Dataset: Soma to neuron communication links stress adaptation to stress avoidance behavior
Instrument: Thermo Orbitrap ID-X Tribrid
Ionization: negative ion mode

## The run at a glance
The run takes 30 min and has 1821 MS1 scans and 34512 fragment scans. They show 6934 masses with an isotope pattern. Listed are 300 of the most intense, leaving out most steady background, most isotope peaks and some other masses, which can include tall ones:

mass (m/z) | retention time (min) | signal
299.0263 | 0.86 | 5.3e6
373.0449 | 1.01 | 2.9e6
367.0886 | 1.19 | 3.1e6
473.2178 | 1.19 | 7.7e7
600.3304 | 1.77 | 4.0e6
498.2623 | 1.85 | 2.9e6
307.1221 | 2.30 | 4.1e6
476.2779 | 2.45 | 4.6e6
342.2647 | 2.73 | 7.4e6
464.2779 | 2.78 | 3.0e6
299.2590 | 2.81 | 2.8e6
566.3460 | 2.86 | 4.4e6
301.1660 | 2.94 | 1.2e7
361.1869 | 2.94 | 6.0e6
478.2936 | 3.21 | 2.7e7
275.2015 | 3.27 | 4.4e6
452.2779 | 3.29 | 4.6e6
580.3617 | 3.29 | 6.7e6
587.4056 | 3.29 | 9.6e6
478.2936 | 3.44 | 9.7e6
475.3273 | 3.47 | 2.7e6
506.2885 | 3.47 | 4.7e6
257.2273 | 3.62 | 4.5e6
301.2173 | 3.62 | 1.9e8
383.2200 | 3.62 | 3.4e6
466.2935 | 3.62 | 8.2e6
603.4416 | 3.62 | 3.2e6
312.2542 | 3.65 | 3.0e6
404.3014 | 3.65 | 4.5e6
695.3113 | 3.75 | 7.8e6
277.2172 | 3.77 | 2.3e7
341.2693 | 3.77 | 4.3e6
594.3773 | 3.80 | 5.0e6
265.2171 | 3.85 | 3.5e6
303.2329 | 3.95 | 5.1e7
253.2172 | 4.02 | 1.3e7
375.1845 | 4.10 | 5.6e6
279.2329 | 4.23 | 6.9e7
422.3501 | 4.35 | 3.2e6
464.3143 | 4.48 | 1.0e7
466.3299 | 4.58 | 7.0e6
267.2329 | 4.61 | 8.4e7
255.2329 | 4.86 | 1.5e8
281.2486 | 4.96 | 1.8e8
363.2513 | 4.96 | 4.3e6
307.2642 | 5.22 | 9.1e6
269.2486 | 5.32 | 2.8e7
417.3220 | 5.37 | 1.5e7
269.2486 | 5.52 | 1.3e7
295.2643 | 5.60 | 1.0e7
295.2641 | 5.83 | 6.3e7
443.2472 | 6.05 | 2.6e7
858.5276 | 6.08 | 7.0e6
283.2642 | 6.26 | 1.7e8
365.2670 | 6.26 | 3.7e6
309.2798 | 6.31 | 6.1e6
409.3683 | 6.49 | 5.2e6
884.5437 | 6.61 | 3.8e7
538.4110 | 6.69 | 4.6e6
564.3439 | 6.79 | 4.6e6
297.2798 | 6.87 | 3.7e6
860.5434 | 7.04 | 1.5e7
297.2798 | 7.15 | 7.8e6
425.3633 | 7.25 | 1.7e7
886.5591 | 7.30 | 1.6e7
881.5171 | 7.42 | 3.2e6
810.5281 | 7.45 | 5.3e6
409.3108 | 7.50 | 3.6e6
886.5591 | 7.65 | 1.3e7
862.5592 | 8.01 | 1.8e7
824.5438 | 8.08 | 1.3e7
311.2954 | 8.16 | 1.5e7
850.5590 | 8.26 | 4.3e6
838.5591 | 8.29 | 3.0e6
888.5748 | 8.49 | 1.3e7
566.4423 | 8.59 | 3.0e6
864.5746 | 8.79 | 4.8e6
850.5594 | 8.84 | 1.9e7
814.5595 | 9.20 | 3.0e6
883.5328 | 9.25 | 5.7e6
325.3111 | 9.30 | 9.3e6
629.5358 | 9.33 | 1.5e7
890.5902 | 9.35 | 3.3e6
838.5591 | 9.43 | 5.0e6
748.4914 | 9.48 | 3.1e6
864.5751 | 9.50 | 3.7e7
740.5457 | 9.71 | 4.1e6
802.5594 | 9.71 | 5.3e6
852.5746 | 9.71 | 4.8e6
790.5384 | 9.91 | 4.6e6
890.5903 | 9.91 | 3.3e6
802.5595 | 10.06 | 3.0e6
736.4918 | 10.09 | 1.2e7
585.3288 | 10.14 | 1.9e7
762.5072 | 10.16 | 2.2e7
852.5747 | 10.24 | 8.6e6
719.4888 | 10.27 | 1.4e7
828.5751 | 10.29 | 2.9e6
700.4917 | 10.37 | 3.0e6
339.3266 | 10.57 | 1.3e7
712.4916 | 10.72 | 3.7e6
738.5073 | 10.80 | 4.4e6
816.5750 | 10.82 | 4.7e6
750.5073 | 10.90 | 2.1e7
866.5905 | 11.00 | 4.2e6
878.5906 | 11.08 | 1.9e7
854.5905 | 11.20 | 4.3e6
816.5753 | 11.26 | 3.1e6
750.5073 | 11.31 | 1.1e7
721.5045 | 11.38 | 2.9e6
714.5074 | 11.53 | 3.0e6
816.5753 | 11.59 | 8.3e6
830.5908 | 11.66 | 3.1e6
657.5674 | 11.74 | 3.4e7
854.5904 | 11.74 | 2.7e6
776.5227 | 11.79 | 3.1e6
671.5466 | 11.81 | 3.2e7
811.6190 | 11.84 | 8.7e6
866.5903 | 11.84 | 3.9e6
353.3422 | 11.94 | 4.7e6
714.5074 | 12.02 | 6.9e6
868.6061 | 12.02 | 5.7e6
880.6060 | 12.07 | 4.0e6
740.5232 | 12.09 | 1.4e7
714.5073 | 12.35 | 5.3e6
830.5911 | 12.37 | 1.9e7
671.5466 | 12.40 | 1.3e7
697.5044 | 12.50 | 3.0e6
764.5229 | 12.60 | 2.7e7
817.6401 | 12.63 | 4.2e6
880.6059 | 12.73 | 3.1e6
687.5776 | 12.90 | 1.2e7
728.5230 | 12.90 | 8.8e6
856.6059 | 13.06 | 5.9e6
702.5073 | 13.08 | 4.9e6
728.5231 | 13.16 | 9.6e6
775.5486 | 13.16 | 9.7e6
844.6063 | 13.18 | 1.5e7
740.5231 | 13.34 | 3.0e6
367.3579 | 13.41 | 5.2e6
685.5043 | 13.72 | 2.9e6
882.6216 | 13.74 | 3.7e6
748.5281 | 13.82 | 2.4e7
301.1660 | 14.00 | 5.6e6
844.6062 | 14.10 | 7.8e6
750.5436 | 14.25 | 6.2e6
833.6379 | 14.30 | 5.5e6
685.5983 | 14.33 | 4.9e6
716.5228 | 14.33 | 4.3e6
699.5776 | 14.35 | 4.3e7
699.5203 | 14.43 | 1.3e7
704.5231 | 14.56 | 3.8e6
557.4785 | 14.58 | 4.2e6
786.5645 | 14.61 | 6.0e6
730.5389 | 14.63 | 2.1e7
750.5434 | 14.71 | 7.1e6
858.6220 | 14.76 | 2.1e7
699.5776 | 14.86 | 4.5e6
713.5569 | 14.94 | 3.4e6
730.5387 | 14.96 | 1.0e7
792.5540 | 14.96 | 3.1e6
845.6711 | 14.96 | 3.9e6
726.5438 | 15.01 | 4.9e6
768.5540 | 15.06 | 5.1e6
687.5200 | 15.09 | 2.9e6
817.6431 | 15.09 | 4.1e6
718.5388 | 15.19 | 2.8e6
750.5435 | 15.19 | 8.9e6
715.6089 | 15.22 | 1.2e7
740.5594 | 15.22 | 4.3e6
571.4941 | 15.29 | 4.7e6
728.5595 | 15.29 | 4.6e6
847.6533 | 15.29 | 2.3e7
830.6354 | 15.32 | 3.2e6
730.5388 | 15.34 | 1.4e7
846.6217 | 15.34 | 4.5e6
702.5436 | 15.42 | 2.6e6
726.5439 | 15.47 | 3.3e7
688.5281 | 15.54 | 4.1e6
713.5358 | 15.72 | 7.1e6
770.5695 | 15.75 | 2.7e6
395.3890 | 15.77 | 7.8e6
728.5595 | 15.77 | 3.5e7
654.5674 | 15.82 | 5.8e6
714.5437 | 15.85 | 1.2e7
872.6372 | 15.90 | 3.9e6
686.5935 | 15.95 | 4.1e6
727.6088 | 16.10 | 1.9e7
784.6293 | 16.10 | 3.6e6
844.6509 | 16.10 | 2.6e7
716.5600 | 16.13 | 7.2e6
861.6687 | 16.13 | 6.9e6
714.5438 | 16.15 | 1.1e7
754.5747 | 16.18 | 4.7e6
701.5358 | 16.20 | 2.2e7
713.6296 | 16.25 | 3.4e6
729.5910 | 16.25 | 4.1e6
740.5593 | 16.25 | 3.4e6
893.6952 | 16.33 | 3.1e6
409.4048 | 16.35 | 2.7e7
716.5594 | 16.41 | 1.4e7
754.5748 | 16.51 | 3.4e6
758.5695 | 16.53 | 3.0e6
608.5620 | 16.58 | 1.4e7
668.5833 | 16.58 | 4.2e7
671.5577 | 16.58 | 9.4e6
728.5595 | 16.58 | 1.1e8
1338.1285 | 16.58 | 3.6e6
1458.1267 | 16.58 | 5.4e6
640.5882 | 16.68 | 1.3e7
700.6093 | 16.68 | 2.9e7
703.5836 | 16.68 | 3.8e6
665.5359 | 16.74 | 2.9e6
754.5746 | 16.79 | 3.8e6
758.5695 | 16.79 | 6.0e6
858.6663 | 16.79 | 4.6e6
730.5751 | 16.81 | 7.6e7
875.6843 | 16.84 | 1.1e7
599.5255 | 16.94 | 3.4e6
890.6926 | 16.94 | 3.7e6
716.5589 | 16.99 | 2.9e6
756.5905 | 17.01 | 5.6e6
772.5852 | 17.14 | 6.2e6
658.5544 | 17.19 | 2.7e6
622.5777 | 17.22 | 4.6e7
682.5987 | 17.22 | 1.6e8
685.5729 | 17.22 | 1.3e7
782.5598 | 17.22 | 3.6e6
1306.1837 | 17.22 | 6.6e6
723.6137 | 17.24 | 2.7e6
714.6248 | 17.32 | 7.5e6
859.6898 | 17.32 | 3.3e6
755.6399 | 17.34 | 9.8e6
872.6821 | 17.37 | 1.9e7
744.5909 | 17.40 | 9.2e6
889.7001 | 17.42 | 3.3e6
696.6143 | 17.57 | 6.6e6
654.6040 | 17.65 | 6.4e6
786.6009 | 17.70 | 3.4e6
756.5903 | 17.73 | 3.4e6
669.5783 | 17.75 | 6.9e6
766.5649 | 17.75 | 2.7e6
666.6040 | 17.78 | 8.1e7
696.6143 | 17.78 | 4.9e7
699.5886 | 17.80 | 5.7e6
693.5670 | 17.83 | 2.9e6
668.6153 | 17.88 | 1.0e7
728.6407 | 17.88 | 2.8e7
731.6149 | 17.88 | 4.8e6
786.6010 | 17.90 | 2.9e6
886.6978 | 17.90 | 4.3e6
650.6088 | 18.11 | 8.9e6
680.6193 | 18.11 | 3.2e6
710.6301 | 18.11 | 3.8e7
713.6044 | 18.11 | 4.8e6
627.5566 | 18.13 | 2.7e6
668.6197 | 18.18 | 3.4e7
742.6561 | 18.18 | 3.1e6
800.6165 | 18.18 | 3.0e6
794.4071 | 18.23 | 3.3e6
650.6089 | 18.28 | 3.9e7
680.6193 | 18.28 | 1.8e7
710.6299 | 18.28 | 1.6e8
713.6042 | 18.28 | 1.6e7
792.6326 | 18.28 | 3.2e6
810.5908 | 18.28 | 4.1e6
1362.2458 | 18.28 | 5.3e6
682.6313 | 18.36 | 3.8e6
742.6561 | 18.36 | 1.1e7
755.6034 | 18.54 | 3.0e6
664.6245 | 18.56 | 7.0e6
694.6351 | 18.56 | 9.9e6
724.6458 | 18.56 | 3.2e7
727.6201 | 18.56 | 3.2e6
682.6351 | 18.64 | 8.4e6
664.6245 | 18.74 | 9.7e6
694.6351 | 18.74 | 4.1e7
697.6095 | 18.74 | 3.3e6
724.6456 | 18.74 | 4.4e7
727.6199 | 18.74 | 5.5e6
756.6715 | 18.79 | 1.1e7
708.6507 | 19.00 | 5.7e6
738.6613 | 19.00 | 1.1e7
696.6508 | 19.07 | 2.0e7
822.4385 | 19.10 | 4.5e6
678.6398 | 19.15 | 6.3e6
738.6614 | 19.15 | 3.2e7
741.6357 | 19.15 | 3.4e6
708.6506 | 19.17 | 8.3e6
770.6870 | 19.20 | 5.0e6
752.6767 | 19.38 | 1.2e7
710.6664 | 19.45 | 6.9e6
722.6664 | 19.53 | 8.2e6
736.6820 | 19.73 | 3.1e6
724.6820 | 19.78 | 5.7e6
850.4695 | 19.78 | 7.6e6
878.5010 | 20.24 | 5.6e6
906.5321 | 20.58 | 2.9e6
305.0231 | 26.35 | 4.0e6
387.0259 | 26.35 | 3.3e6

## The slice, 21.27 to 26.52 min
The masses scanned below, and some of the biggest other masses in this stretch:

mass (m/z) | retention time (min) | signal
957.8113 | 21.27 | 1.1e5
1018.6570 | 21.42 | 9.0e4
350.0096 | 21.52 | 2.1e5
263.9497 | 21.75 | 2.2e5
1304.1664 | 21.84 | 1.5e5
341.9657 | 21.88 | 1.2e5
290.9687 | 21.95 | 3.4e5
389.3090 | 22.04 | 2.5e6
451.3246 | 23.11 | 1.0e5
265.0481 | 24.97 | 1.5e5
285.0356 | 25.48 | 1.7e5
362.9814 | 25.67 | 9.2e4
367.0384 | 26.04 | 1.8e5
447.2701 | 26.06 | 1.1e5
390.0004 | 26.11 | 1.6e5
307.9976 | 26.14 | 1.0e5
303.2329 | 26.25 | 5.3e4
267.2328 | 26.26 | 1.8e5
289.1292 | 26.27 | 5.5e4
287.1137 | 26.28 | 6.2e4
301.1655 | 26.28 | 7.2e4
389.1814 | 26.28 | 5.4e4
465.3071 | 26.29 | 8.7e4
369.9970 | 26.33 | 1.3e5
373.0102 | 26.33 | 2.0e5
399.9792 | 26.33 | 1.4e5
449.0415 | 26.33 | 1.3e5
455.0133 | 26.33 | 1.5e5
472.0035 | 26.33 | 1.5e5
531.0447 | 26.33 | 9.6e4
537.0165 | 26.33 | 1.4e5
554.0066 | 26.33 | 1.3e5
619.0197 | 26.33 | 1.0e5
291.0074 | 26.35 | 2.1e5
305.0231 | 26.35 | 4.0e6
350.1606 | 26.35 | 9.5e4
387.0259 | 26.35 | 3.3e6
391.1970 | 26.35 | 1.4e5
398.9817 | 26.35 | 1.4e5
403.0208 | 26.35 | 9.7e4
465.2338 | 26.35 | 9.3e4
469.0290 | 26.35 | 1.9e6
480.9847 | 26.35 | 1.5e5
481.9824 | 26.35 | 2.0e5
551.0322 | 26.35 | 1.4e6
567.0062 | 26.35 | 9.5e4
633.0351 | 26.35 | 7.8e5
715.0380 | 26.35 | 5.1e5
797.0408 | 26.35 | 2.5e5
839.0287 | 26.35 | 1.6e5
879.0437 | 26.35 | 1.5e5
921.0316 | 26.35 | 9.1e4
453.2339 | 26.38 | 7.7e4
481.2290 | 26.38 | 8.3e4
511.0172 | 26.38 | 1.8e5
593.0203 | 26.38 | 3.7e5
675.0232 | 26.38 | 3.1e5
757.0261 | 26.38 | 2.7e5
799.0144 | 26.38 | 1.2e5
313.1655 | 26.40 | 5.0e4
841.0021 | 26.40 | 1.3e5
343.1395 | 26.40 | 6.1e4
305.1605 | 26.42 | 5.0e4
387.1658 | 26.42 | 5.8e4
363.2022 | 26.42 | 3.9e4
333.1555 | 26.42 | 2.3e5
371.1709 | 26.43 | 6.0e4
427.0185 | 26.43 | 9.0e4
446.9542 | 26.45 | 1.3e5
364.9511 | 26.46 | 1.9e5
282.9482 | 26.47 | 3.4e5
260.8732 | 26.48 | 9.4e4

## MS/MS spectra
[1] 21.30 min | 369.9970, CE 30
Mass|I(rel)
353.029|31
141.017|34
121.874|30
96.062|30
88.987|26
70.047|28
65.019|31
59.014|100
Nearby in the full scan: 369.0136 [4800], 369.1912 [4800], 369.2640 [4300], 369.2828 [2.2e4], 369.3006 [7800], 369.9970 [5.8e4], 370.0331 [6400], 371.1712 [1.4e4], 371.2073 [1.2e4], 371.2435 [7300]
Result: Best ion formula, uncertain: C13H6F6NO3S-.
Ranked candidates for C13H7F6NO3S [M-H]-: Batabulin, COc1ccc(NS(=O)(=O)c2c(F)c(F)c(F)c(F)c2F)cc1F: 29%; none of these: 71%
Peak assignments: 59.014 = C2H3O2-; 141.017 = C4H4F3O2-

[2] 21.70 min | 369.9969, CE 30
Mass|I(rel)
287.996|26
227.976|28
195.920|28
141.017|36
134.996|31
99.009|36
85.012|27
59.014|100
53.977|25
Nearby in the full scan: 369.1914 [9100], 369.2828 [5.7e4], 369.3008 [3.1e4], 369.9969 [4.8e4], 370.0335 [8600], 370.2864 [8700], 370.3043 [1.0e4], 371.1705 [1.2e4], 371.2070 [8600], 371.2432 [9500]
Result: Best ion formula, uncertain: C13H6F6NO3S-. This scan alone may not settle the call. The spectrum may be mixed.
Peak assignments: 59.014 = C2H3O2-; 85.012 = C4H5S-; 141.017 = C4H4F3O2-

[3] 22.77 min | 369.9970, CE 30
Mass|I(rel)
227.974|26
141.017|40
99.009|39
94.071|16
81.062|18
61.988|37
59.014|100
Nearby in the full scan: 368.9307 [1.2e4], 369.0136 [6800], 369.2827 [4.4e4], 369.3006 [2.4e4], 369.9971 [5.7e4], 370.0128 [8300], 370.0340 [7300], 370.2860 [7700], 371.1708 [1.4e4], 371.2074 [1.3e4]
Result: Unknown. The spectrum may be mixed.

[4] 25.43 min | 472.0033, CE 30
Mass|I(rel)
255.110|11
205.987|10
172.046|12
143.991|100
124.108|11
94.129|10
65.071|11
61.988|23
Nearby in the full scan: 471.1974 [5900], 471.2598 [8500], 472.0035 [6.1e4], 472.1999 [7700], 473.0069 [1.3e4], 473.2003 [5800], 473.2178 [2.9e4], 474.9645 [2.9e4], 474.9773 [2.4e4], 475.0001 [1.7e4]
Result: Likely salt cluster ion: C10H15NO13Na5-. This scan alone may not settle the call.

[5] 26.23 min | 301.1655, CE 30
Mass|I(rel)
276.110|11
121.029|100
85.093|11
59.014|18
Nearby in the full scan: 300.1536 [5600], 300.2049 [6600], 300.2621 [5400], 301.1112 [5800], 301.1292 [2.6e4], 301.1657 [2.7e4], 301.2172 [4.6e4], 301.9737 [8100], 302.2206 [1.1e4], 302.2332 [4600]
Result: Best ion formula, uncertain: C15H25O6-. The spectrum may be mixed.
Peak assignments: 59.014 = C2H3O2-; 121.029 = C7H5O2-

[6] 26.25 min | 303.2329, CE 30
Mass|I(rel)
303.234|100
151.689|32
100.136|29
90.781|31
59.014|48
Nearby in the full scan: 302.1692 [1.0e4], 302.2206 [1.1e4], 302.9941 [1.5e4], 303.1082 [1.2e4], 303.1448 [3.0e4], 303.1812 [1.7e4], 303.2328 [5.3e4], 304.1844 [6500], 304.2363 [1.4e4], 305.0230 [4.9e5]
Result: Composition C20H31O2-; not identified further. This scan alone may not settle the call. The spectrum may be mixed.

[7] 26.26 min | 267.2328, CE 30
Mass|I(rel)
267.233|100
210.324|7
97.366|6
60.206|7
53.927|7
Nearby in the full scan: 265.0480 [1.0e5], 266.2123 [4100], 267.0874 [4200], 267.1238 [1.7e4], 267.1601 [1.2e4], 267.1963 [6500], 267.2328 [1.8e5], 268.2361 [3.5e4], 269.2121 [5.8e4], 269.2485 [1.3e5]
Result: Best ion formula, uncertain: C17H31O2-. This scan alone may not settle the call.

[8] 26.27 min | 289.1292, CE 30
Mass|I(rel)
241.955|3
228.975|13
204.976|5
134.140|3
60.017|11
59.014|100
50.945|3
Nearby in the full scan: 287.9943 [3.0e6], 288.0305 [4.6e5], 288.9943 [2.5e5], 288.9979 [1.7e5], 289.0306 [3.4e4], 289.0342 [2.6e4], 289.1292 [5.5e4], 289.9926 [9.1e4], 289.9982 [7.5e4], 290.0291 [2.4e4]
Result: Best ion formula, uncertain: C13H21O7-. This scan alone may not settle the call. The spectrum may be mixed.
Peak assignments: 59.014 = C2H3O2-

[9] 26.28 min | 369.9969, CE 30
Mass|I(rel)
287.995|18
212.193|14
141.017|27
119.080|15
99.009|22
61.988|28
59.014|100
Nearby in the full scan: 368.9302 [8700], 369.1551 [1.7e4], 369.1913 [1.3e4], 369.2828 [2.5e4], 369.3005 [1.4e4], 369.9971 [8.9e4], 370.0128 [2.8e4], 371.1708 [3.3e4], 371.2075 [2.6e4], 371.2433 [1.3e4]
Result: Likely magnesium adduct ion: MgC16H9NO6Cl-. The spectrum may be mixed.

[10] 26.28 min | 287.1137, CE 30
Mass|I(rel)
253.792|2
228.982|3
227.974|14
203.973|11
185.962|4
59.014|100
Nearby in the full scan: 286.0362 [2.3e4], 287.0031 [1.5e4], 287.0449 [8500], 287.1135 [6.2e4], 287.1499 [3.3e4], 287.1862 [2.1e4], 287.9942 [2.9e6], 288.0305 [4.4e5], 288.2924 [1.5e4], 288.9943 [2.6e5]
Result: Best ion formula, uncertain: C13H19O7-. The spectrum may be mixed.
Peak assignments: 59.014 = C2H3O2-

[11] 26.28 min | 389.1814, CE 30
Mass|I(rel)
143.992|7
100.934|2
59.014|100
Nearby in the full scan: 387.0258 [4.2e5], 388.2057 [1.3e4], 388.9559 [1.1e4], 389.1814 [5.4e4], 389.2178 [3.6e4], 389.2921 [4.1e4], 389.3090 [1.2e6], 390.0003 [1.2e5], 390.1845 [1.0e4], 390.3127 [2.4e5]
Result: Best ion formula, uncertain: C18H29O9-. This scan alone may not settle the call. The spectrum may be mixed.
Peak assignments: 59.014 = C2H3O2-

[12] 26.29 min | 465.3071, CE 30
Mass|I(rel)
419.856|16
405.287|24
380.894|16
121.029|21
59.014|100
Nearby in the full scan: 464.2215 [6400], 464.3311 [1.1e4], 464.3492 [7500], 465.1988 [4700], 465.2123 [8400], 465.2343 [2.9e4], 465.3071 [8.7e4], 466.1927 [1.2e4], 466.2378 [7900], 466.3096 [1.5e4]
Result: Precursor loses C2H4O2 to 405.287. Ranked ion formulas (unconfirmed): C23H45O9- 0.49.

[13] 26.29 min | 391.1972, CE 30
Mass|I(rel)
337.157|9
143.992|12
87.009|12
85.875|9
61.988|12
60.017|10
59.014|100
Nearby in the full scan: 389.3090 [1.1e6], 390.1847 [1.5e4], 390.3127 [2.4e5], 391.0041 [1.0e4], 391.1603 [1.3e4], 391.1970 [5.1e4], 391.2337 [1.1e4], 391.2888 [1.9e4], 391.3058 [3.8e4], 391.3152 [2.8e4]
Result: Best ion formula, uncertain: C18H31O9-. This scan alone may not settle the call. The spectrum may be mixed.
Peak assignments: 59.014 = C2H3O2-; 87.009 = C3H3O3-

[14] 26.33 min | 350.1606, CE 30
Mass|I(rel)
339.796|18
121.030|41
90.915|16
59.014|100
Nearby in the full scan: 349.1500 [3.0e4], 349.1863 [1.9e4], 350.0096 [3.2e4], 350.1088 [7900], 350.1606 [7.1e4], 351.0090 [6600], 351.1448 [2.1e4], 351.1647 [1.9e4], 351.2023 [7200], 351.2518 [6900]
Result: Composition C18H24NO6-; not identified further.
Peak assignments: 59.014 = C2H3O2-; 121.030 = C7H5O2-

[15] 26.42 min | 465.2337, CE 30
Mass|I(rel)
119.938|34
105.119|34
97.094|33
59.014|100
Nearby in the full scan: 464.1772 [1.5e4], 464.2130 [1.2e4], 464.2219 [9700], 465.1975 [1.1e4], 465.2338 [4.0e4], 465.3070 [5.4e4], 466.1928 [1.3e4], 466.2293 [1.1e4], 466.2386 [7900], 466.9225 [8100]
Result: Best ion formula, uncertain: C21H37O11-. Much of the strong signal is not assigned to this ion. The spectrum may be mixed.

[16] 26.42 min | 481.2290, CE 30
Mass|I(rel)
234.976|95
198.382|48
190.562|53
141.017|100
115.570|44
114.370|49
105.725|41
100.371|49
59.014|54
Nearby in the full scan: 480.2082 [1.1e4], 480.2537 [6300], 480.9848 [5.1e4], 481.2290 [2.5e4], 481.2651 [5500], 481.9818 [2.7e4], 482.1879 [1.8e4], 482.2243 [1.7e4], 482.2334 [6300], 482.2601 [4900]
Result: Best ion formula, uncertain: C21H37O12-. Another ion of the same compound would help confirm this. Much of the strong signal is not assigned to this ion. The spectrum may be mixed.

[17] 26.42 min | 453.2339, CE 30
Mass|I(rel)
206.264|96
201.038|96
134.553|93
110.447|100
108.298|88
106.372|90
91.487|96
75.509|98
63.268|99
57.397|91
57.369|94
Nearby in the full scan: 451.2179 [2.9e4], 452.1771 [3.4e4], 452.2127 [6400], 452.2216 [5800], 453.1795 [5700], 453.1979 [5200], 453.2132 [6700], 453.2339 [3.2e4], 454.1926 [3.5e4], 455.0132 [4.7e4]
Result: Best ion formula, uncertain: C20H37O11-. Another ion of the same compound would help confirm this. Much of the strong signal is not assigned to this ion.

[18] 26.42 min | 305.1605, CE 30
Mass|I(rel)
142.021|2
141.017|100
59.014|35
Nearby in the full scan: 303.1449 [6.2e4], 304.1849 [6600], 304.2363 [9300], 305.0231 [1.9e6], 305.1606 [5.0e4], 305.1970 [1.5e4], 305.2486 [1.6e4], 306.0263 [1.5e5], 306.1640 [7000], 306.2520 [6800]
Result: Composition C14H25O7-; not identified further. Another ion of the same compound would help confirm this. Much of the strong signal is not assigned to this ion. The spectrum may be mixed.

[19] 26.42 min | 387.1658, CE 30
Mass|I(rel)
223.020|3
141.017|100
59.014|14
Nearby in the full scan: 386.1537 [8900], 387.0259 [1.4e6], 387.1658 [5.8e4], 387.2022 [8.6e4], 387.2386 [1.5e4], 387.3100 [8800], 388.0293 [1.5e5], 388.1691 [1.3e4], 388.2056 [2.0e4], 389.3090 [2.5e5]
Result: Composition C18H27O9-; not identified further. Another ion of the same compound would help confirm this. Much of the strong signal is not assigned to this ion. The spectrum may be mixed.

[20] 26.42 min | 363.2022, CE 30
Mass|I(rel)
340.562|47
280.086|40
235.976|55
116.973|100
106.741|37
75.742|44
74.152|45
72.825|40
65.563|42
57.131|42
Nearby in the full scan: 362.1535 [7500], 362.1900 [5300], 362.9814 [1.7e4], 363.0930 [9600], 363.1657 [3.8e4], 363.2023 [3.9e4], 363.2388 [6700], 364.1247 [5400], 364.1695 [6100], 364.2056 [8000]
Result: Best ion formula, uncertain: C17H31O8-. This scan alone may not settle the call. Much of the strong signal is not assigned to this ion. The spectrum may be mixed.

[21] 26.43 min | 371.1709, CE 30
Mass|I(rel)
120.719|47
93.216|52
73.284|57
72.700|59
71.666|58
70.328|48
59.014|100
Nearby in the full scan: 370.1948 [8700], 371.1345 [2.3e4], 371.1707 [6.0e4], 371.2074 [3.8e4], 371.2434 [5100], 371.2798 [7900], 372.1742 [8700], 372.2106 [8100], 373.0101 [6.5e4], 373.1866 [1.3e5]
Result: Composition C18H27O8-; not identified further. This scan alone may not settle the call. Much of the strong signal is not assigned to this ion. The spectrum may be mixed.

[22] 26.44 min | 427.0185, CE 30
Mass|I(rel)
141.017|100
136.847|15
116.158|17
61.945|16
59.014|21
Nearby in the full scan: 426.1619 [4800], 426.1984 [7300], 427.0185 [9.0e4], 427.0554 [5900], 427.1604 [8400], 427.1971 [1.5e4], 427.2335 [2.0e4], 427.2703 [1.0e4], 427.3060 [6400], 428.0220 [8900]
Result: Likely salt cluster ion: C10H16O11Na5-. This scan alone may not settle the call.

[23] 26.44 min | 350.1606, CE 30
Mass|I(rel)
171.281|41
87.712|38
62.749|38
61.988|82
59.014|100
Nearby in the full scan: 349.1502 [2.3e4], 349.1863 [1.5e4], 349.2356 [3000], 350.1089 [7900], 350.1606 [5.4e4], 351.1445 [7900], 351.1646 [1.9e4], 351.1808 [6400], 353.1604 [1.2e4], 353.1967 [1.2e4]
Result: Composition C18H24NO6-; not identified further.
Peak assignments: 59.014 = C2H3O2-

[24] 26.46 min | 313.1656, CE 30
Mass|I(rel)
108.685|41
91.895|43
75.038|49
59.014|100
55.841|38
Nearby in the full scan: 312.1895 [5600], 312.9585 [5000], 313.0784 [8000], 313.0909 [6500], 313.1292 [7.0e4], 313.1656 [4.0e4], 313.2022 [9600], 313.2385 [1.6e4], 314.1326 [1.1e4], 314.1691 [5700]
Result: Best ion formula, uncertain: C16H25O6-. Much of the strong signal is not assigned to this ion. The spectrum may be mixed.

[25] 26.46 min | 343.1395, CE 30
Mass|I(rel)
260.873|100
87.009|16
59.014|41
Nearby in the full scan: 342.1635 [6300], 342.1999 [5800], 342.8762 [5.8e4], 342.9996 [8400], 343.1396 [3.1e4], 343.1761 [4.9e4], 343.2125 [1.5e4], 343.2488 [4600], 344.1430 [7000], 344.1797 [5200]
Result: Best ion formula, uncertain: C16H23O8-. This scan alone may not settle the call. Much of the strong signal is not assigned to this ion. The spectrum may be mixed.

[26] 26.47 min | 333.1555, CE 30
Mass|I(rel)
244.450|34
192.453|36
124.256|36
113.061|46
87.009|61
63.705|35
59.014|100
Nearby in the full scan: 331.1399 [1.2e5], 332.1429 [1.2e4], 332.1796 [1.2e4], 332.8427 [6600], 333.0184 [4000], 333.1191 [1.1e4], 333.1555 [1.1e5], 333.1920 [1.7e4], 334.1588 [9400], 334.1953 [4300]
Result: Best ion formula, uncertain: C15H25O8-.
Peak assignments: 59.014 = C2H3O2-; 87.009 = C3H3O3-; 113.061 = C6H9O2-

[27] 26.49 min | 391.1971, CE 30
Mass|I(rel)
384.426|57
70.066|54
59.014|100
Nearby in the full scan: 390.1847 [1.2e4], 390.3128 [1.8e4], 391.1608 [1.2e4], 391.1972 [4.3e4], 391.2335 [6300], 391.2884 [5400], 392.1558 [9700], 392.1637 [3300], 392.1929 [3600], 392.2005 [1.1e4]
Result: Best ion formula, uncertain: C18H31O9-. This scan alone may not settle the call. Much of the strong signal is not assigned to this ion.

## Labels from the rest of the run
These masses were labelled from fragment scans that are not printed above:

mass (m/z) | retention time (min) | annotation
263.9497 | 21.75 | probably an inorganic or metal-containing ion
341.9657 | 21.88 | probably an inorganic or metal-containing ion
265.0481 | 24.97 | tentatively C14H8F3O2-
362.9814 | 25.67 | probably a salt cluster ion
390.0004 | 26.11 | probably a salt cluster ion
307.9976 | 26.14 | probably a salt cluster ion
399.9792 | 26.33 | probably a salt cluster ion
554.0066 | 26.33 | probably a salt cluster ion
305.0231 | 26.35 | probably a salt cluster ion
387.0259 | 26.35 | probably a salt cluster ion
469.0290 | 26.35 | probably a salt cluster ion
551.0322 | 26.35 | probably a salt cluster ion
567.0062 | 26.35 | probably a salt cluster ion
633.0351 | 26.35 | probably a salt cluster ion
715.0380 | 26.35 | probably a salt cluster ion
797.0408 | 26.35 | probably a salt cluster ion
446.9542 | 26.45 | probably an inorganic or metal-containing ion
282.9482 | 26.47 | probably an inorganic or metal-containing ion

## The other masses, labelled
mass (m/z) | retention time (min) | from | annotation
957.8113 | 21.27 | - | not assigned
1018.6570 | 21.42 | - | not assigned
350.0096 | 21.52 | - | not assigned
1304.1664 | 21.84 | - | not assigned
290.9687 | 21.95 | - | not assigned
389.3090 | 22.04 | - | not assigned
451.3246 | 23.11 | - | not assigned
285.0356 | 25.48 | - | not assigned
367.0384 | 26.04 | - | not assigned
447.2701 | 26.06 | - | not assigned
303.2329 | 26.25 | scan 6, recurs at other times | probably C20H31O2- (the spectrum may be mixed) (perhaps background, or a peak's tail)
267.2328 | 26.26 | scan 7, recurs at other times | tentatively C17H31O2- (perhaps background, or a peak's tail)
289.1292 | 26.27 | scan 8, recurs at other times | tentatively C13H21O7- (the spectrum may be mixed) (perhaps background, or a peak's tail)
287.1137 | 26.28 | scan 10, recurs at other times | tentatively C13H19O7- (the spectrum may be mixed) (perhaps background, or a peak's tail)
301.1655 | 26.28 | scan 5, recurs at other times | tentatively C15H25O6- (the spectrum may be mixed) (perhaps background, or a peak's tail)
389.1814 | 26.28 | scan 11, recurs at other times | tentatively C18H29O9- (the spectrum may be mixed) (perhaps background, or a peak's tail)
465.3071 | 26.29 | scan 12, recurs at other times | not assigned (perhaps background, or a peak's tail)
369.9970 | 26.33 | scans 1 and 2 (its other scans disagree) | tentatively C13H6F6NO3S-
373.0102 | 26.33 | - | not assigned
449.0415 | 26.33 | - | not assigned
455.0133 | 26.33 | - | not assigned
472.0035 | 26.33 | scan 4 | probably a salt cluster ion
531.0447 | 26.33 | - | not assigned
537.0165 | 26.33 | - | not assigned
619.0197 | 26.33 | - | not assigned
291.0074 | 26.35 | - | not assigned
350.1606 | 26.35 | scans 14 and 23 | C18H24NO6-
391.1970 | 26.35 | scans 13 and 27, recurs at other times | tentatively C18H31O9- (the spectrum may be mixed) (perhaps background, or a peak's tail)
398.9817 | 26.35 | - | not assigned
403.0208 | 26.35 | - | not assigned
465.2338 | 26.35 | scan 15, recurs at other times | tentatively C21H37O11- (the spectrum may be mixed) (perhaps background, or a peak's tail)
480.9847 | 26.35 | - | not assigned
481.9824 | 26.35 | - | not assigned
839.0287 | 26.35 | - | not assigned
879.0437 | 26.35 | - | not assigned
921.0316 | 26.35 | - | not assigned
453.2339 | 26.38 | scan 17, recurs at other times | tentatively C20H37O11- (the spectrum may be mixed) (perhaps background, or a peak's tail)
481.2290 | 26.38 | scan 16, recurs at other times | tentatively C21H37O12- (the spectrum may be mixed) (perhaps background, or a peak's tail)
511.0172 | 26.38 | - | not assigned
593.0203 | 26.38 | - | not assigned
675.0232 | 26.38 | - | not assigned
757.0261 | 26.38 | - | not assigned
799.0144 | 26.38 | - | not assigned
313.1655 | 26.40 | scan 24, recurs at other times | tentatively C16H25O6- (the spectrum may be mixed) (perhaps background, or a peak's tail)
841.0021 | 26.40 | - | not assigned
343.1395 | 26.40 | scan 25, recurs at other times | tentatively C16H23O8- (the spectrum may be mixed) (perhaps background, or a peak's tail)
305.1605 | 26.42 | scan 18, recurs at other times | probably C14H25O7- (the spectrum may be mixed) (perhaps background, or a peak's tail)
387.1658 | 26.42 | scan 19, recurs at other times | probably C18H27O9- (the spectrum may be mixed) (perhaps background, or a peak's tail)
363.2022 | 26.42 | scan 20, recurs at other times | tentatively C17H31O8- (the spectrum may be mixed) (perhaps background, or a peak's tail)
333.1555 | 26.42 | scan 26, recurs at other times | tentatively C15H25O8- (perhaps background, or a peak's tail)
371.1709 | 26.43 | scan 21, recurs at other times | probably C18H27O8- (the spectrum may be mixed) (perhaps background, or a peak's tail)
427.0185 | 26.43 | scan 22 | probably a salt cluster ion
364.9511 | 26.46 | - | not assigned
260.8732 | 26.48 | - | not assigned